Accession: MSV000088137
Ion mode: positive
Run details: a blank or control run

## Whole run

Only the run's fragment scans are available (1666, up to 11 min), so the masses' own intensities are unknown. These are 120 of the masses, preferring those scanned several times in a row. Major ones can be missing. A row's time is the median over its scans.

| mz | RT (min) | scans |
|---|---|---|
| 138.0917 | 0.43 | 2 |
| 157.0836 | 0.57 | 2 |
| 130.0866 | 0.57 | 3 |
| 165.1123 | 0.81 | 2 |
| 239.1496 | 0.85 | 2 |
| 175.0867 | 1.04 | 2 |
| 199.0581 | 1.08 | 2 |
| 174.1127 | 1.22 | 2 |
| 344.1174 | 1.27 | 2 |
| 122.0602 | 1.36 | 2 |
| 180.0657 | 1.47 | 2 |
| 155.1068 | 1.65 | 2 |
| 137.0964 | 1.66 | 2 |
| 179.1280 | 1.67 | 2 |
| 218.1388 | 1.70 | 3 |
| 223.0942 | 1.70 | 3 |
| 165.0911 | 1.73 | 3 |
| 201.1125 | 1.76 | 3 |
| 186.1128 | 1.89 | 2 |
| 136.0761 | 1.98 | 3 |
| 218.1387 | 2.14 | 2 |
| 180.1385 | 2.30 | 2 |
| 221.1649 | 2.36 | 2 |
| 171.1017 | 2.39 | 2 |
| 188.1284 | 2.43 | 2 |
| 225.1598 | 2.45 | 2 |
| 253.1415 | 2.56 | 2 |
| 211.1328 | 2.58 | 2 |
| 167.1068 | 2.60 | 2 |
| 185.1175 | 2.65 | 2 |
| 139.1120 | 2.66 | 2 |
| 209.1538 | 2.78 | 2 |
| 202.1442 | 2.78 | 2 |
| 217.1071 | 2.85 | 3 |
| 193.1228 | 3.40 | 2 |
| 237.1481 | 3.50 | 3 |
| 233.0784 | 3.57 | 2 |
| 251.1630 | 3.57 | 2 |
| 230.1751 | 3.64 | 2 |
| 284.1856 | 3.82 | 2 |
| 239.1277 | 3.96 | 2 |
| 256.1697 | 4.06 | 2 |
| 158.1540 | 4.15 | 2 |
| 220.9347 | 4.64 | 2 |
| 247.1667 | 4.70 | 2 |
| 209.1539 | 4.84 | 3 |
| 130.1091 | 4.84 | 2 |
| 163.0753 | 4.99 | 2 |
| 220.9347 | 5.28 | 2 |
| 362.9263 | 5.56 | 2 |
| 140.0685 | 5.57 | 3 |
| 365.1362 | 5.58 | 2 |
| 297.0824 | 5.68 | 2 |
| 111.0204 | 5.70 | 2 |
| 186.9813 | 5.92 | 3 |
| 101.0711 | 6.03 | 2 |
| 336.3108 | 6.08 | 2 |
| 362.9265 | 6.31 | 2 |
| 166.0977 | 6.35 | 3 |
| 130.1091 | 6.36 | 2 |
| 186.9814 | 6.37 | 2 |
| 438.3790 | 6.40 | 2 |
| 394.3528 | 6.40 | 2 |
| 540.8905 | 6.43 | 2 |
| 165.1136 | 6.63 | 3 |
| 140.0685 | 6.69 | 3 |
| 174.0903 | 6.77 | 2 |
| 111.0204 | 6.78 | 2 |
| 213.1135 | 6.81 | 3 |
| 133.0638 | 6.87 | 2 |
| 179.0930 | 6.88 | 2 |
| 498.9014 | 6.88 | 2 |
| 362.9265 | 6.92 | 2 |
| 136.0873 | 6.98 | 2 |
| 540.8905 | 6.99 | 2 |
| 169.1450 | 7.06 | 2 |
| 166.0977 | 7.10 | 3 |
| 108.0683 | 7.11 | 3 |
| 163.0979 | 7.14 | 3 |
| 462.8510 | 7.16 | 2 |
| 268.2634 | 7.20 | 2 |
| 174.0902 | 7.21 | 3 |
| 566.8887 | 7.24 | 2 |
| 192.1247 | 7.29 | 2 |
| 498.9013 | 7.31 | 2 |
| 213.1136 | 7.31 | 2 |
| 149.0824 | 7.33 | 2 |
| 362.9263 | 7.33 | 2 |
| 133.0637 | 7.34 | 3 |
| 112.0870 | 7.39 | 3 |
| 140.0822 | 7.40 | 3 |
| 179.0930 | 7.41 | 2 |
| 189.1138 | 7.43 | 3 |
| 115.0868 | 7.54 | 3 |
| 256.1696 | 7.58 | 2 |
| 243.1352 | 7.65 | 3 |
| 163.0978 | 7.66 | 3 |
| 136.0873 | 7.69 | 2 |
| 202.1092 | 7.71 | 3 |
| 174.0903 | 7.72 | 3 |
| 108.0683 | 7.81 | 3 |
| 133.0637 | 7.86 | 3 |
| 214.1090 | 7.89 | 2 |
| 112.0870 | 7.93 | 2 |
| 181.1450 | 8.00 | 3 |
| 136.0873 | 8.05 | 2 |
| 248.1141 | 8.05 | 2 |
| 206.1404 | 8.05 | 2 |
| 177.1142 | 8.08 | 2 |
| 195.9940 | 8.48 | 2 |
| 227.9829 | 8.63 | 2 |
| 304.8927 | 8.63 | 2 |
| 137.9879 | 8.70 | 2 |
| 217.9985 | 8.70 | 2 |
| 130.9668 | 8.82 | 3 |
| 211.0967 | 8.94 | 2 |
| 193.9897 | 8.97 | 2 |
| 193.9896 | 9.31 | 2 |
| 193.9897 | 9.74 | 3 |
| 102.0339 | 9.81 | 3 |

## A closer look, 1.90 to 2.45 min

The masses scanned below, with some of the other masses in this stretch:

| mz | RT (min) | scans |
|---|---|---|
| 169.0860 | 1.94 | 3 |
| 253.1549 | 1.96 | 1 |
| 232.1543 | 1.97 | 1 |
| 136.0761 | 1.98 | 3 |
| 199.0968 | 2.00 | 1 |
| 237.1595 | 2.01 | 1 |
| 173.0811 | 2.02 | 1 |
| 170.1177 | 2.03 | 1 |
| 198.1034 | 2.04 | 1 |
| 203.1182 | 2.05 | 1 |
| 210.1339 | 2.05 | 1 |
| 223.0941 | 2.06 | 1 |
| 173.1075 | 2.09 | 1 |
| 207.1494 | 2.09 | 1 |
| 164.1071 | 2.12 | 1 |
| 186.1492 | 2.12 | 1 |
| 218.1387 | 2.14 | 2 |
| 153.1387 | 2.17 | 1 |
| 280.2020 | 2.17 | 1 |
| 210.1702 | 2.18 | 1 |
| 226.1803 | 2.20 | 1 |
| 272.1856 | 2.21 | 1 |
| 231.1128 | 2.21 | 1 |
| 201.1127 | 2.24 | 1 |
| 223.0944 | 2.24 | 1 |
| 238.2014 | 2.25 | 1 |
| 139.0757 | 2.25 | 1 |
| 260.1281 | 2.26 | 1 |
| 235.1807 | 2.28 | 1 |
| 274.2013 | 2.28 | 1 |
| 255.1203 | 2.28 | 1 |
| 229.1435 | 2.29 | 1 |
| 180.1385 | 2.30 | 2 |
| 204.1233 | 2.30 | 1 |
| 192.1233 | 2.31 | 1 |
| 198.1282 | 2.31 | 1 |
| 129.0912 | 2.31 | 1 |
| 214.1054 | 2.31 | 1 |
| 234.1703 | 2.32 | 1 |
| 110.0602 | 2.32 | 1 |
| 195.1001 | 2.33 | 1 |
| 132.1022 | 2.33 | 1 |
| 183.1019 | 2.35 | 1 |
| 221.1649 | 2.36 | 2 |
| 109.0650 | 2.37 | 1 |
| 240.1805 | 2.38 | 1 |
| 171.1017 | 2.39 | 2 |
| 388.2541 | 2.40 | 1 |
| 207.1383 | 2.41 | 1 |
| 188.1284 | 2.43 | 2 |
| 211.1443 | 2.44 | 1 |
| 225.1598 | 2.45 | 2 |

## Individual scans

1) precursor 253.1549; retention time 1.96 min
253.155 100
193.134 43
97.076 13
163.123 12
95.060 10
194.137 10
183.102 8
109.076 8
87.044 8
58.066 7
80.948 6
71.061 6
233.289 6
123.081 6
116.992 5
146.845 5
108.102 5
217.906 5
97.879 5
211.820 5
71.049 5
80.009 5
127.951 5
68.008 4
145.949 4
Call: Ion formula probably C13H21N2O3+. A better scan would help confirm this.
Peak formulas, by exact mass: 253.155: C13H21N2O3+ precursor; 193.134: C11H17N2O+; 183.102: C10H15O3+; 163.123: C10H15N2+; 123.081: C8H11O+; 109.076: C6H9N2+; 97.076: C5H9N2+; 95.060: C5H7N2+; 87.044: C4H7O2+; 71.061: C3H7N2+; 71.049: C4H7O+; 58.066: C3H8N+

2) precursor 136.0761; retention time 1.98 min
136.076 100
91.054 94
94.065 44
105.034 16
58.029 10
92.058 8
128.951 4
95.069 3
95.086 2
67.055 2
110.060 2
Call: The ion is C8H10NO+.
Peak formulas, by exact mass: 136.076: C8H10NO+ precursor; 105.034: C7H5O+; 94.065: C6H8N+; 91.054: C7H7+; 58.029: C2H4NO+

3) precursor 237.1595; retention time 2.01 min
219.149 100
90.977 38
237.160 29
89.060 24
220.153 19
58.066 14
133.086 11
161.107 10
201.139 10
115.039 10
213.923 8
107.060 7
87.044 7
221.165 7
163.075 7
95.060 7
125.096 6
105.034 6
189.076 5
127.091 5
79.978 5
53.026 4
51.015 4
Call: Likely formula C13H20N2O2 ([M+H]+, ion C13H21N2O2+).
Peak formulas, by exact mass: 237.160: C13H21N2O2+ precursor; 219.149: C13H19N2O+; 201.139: C13H17N2+; 163.075: C10H11O2+; 161.107: C10H13N2+; 125.096: C8H13O+; 107.060: C6H7N2+; 105.034: C7H5O+; 95.060: C5H7N2+; 87.044: C4H7O2+; 58.066: C3H8N+

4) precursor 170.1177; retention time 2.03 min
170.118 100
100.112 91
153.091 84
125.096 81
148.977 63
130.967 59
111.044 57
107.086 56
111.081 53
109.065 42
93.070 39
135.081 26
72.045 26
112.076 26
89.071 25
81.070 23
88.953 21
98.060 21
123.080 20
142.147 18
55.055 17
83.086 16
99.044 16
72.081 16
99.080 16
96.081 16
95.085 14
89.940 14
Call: The ion is C9H16NO2+.
Peak formulas, by exact mass: 170.118: C9H16NO2+ precursor; 153.091: C9H13O2+; 135.081: C9H11O+; 125.096: C8H13O+; 123.080: C8H11O+; 112.076: C6H10NO+; 111.081: C7H11O+; 111.044: C6H7O2+; 109.065: C7H9O+; 107.086: C8H11+; 100.112: C6H14N+; 99.080: C6H11O+; 99.044: C5H7O2+; 98.060: C5H8NO+; 96.081: C6H10N+; 95.085: C7H11+; 93.070: C7H9+; 83.086: C6H11+; 81.070: C6H9+; 72.081: C4H10N+; 72.045: C3H6NO+; 55.055: C4H7+

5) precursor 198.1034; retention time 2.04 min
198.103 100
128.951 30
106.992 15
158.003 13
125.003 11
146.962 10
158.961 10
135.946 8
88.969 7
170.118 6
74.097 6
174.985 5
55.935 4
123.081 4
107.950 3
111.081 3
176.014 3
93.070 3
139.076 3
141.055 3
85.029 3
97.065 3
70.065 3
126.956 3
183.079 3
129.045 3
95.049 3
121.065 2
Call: Small ions: 129.045 C8H5N2+, 121.065 C8H9O+, 93.070 C7H9+, 70.065 C4H8N+. No formula scored well. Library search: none.

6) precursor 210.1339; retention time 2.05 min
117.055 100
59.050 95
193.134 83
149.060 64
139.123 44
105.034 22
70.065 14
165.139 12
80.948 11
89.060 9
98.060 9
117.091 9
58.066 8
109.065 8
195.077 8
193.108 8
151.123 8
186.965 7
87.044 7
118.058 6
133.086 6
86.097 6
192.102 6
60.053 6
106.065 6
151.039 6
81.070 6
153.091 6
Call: Likely formula C8H16O5 ([M+NH4]+, ion C8H20NO5+).
Peak formulas, by exact mass: 193.108: C8H17O5+; 133.086: C6H13O3+; 117.091: C6H13O2+; 117.055: C5H9O3+; 109.065: C7H9O+; 105.034: C7H5O+; 89.060: C4H9O2+; 87.044: C4H7O2+; 81.070: C6H9+; 59.050: C3H7O+

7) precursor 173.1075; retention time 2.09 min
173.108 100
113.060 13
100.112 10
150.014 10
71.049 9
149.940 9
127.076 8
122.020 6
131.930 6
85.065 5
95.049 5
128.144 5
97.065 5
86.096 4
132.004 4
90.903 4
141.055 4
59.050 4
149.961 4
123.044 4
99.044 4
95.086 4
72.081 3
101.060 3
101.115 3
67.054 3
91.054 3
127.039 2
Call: Ion formula probably C11H13N2+. This spectrum alone may not be enough to confirm it.

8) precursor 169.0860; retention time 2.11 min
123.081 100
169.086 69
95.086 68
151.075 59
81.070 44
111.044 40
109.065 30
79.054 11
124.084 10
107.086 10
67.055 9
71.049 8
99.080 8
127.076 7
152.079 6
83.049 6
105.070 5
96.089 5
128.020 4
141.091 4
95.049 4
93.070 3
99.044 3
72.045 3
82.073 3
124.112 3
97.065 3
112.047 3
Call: The ion is C9H13O3+.
Peak formulas, by exact mass: 169.086: C9H13O3+ precursor; 151.075: C9H11O2+; 127.076: C7H11O2+; 123.081: C8H11O+; 111.044: C6H7O2+; 109.065: C7H9O+; 107.086: C8H11+; 105.070: C8H9+; 99.080: C6H11O+; 95.086: C7H11+; 83.049: C5H7O+; 81.070: C6H9+; 79.054: C6H7+; 71.049: C4H7O+; 67.055: C5H7+

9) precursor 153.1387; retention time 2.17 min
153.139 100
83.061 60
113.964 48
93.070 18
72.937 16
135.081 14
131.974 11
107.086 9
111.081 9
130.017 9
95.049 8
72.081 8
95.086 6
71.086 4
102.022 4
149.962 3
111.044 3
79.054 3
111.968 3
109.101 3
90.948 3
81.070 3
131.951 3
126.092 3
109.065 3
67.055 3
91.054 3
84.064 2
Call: The ion is C9H17N2+. A better scan would help confirm this.

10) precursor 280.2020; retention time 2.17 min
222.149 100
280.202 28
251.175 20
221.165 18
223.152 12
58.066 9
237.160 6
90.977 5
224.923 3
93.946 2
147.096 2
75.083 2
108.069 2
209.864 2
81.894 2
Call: Ion formula probably C15H26N3O2+.
Peak formulas, by exact mass: 280.202: C15H26N3O2+ precursor; 251.175: C14H23N2O2+; 237.160: C13H21N2O2+; 222.149: C13H20NO2+; 221.165: C13H21N2O+; 58.066: C3H8N+

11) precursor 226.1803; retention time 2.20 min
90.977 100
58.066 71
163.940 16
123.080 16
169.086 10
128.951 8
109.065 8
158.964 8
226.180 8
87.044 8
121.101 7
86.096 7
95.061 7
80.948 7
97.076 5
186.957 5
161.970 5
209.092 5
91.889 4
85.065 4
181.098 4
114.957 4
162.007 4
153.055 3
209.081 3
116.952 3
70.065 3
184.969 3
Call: Ion formula probably C13H24NO2+. Another ion of the same compound would help confirm this. Much of the strong signal is not assigned to this ion.

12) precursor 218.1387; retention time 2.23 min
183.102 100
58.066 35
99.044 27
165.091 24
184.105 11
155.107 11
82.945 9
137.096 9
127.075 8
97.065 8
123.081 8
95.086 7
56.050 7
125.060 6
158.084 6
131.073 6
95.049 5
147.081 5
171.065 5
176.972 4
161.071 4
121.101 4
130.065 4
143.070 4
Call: The ion is C10H20NO4+.
Peak formulas, by exact mass: 183.102: C10H15O3+; 165.091: C10H13O2+; 155.107: C9H15O2+; 147.081: C10H11O+; 137.096: C9H13O+; 127.075: C7H11O2+; 125.060: C7H9O2+; 123.081: C8H11O+; 99.044: C5H7O2+; 97.065: C6H9O+; 95.086: C7H11+; 95.049: C6H7O+

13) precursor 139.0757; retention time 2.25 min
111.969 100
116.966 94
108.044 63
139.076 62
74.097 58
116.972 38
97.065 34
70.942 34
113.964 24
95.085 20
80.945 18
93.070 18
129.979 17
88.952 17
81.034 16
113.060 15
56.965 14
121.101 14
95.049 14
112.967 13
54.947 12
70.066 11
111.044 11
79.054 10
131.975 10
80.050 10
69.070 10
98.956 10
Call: Losses from the precursor: C2H4 to 111.044, C2H2O to 97.065, CO2 to 95.085, CH2O2 to 93.070. Small ions: 95.085 C7H11+, 93.070 C7H9+, 81.034 C5H5O+, 80.050 C5H6N+, 79.054 C6H7+, 74.097 C4H12N+, 70.066 C4H8N+, 69.070 C5H9+. No formula scored well. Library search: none.

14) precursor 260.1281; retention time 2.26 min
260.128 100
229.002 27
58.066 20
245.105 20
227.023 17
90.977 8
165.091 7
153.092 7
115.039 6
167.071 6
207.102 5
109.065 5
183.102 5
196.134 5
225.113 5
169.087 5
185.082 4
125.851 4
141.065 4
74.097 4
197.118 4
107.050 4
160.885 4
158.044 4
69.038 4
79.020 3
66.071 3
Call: Ion formula probably C15H18NO3+.

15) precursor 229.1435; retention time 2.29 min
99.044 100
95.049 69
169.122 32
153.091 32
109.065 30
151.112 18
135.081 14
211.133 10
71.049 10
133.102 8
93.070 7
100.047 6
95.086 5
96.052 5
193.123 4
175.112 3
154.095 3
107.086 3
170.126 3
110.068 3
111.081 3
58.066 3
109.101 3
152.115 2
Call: Likely formula C12H20O4 ([M+H]+, ion C12H21O4+).
Peak formulas, by exact mass: 211.133: C12H19O3+; 169.122: C10H17O2+; 153.091: C9H13O2+; 151.112: C10H15O+; 135.081: C9H11O+; 133.102: C10H13+; 109.065: C7H9O+; 99.044: C5H7O2+; 95.086: C7H11+; 95.049: C6H7O+; 93.070: C7H9+; 71.049: C4H7O+

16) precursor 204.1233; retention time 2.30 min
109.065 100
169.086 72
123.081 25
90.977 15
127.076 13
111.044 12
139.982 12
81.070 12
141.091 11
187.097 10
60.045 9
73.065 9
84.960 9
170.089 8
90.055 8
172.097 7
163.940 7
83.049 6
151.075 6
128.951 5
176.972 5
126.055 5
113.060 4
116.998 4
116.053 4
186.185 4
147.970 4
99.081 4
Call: Likely formula C9H14O4 ([M+NH4]+, ion C9H18NO4+).
Peak formulas, by exact mass: 187.097: C9H15O4+; 172.097: C8H14NO3+; 169.086: C9H13O3+; 151.075: C9H11O2+; 141.091: C8H13O2+; 127.076: C7H11O2+; 123.081: C8H11O+; 113.060: C6H9O2+; 111.044: C6H7O2+; 109.065: C7H9O+; 99.081: C6H11O+; 83.049: C5H7O+; 81.070: C6H9+; 73.065: C4H9O+
Structure candidates for C9H14O4 [M+NH4]+, most likely first: 3-(2,2-dimethyl-5-oxooxolan-3-yl)propanoic acid, CC1(C)OC(=O)CC1CCC(=O)O (6%); 3-hydroxy-5,5-dimethyl-3-(2-oxopropyl)oxolan-2-one, CC(=O)CC1(O)CC(C)(C)OC1=O (4%); none of these (90%)

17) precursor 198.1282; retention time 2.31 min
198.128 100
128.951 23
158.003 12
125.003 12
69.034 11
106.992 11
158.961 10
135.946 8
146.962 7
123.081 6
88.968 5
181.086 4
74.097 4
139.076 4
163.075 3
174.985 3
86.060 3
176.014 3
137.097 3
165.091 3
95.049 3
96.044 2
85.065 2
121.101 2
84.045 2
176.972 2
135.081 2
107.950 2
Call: Small ions: 74.097 C4H12N+. No formula scored well. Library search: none.

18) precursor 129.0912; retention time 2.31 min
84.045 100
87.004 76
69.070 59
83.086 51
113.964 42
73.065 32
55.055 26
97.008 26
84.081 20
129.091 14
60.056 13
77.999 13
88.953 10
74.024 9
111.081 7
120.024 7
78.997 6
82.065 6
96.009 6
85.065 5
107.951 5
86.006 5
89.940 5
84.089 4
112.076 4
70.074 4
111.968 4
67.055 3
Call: Losses from the precursor: CH2O2 to 83.086, C2H4O2 to 69.070. Small ions: 84.081 C5H10N+, 84.045 C4H6NO+, 83.086 C6H11+, 82.065 C5H8N+, 73.065 C4H9O+, 69.070 C5H9+, 55.055 C4H7+. No formula scored well. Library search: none.

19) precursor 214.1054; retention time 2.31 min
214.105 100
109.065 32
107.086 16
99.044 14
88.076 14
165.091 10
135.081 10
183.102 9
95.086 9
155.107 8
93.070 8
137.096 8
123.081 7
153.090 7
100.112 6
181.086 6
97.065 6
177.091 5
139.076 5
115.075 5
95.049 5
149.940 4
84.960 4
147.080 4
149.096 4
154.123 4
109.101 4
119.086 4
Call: Ion formula probably C8H17NNaO4+. Another ion of the same compound would help confirm this.
Peak formulas, by exact mass: 214.105: C8H17NNaO4+ precursor; 139.076: C8H11O2+; 123.081: C8H11O+; 115.075: C6H11O2+; 109.101: C8H13+; 109.065: C7H9O+; 107.086: C8H11+; 100.112: C6H14N+; 99.044: C5H7O2+; 97.065: C6H9O+; 95.086: C7H11+; 95.049: C6H7O+; 93.070: C7H9+; 88.076: C4H10NO+

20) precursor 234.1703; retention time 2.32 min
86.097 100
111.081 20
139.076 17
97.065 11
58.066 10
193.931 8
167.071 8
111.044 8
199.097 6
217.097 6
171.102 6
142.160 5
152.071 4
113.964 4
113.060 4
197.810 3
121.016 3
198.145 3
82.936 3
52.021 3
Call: Ion formula probably C11H24NO4+.
Peak formulas, by exact mass: 171.102: C9H15O3+; 142.160: C9H20N+; 139.076: C8H11O2+; 111.081: C7H11O+; 111.044: C6H7O2+; 97.065: C6H9O+; 86.097: C5H12N+; 58.066: C3H8N+

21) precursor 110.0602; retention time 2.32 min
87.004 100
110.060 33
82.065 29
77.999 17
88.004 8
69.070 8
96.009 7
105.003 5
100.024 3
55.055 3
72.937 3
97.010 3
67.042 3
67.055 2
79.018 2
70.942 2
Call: The ion is C6H8NO+. A better scan would help confirm this. Much of the strong signal is not assigned to this ion.

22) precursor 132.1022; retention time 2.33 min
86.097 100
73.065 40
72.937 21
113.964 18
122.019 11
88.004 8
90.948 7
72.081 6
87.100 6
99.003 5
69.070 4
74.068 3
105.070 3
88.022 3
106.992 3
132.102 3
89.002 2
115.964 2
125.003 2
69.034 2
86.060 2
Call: Likely formula C6H13NO2 ([M+H]+, ion C6H14NO2+). Likely class: Carboxylic acids and derivatives.
Peak formulas, by exact mass: 132.102: C6H14NO2+ precursor; 86.097: C5H12N+; 73.065: C4H9O+; 72.081: C4H10N+
Structure candidates for C6H13NO2 [M+H]+, most likely first: Leucine, CC(C)CC(N)C(=O)O (22%); Isoleucine, CCC(C)C(N)C(=O)O (12%); Norleucine, CCCCC(N)C(=O)O (5%); none of these (61%)

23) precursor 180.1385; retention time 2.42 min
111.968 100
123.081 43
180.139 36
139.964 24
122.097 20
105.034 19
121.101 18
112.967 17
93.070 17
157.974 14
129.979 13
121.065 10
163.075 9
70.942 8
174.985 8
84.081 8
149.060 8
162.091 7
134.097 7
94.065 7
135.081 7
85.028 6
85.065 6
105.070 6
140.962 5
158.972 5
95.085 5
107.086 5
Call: Ion formula probably C11H18NO+.

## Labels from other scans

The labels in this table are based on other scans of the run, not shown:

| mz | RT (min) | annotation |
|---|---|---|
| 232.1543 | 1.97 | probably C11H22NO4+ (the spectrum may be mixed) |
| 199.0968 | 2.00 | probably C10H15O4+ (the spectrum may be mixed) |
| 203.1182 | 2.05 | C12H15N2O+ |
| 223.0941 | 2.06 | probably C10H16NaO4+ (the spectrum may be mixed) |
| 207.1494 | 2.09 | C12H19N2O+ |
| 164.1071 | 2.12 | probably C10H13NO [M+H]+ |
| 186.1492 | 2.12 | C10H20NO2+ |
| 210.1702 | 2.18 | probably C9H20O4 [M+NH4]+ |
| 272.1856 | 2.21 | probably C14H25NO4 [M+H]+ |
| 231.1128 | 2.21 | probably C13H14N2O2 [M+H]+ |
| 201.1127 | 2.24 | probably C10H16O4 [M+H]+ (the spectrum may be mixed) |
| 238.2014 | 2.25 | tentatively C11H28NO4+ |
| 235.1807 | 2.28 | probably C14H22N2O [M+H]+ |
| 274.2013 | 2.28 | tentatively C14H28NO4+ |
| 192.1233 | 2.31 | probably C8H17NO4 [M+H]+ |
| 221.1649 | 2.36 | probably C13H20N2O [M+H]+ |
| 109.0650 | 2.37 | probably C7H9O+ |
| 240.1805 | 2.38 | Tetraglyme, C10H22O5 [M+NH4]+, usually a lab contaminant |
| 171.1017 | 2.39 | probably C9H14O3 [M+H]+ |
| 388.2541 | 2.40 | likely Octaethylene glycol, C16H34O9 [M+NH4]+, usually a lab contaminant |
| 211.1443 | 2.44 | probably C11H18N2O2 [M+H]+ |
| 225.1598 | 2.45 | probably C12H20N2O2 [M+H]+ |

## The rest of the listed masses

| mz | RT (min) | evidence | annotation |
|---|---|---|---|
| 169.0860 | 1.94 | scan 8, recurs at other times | C9H13O3+ (perhaps background, or a peak's tail) |
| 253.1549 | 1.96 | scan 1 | tentatively C13H21N2O3+ |
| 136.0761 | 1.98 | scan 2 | C8H10NO+ |
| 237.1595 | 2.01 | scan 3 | probably C13H20N2O2 [M+H]+ |
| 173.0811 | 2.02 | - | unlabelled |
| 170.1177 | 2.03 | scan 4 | C9H16NO2+ |
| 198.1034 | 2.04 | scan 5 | unlabelled |
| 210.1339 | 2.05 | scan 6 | probably C8H16O5 [M+NH4]+ |
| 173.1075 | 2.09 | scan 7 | tentatively C11H13N2+ |
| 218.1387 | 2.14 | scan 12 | C10H20NO4+ |
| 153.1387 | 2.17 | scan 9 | probably C9H17N2+ |
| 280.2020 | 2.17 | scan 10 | tentatively C15H26N3O2+ |
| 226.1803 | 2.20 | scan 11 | tentatively C13H24NO2+ (the spectrum may be mixed) |
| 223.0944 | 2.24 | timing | probably [M+Na]+ of the molecule that gives 201.1127 (C10H16O4) |
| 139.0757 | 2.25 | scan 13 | unlabelled |
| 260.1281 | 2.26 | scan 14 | tentatively C15H18NO3+ |
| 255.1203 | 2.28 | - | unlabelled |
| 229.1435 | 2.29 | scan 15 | probably C12H20O4 [M+H]+ |
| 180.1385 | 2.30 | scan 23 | tentatively C11H18NO+ |
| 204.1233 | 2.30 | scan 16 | probably C9H14O4 [M+NH4]+ |
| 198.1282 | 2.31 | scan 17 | unlabelled |
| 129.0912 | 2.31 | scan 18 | unlabelled |
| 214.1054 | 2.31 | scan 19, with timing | probably [M+Na]+ of the molecule that gives 192.1233 (C8H17NO4) |
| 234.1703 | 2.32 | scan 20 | tentatively C11H24NO4+ |
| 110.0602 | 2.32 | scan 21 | probably C6H8NO+ (the spectrum may be mixed) |
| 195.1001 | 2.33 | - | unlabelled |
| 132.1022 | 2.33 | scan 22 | probably C6H13NO2 [M+H]+ |
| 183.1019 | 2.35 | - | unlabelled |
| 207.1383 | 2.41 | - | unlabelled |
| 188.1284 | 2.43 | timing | probably [M+NH4]+ of the molecule that gives 171.1017 (C9H14O3) |

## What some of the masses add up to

- At 2.24 min, 2 masses probably come from one molecule, C10H16O4: 201.1127 [M+H]+ and 223.0944 [M+Na]+.
- At 2.31 min, 2 masses probably come from one molecule, C8H17NO4: 192.1233 [M+H]+ and 214.1054 [M+Na]+.
- At 2.39 min, 2 masses probably come from one molecule, C9H14O3: 171.1017 [M+H]+ and 188.1284 [M+NH4]+.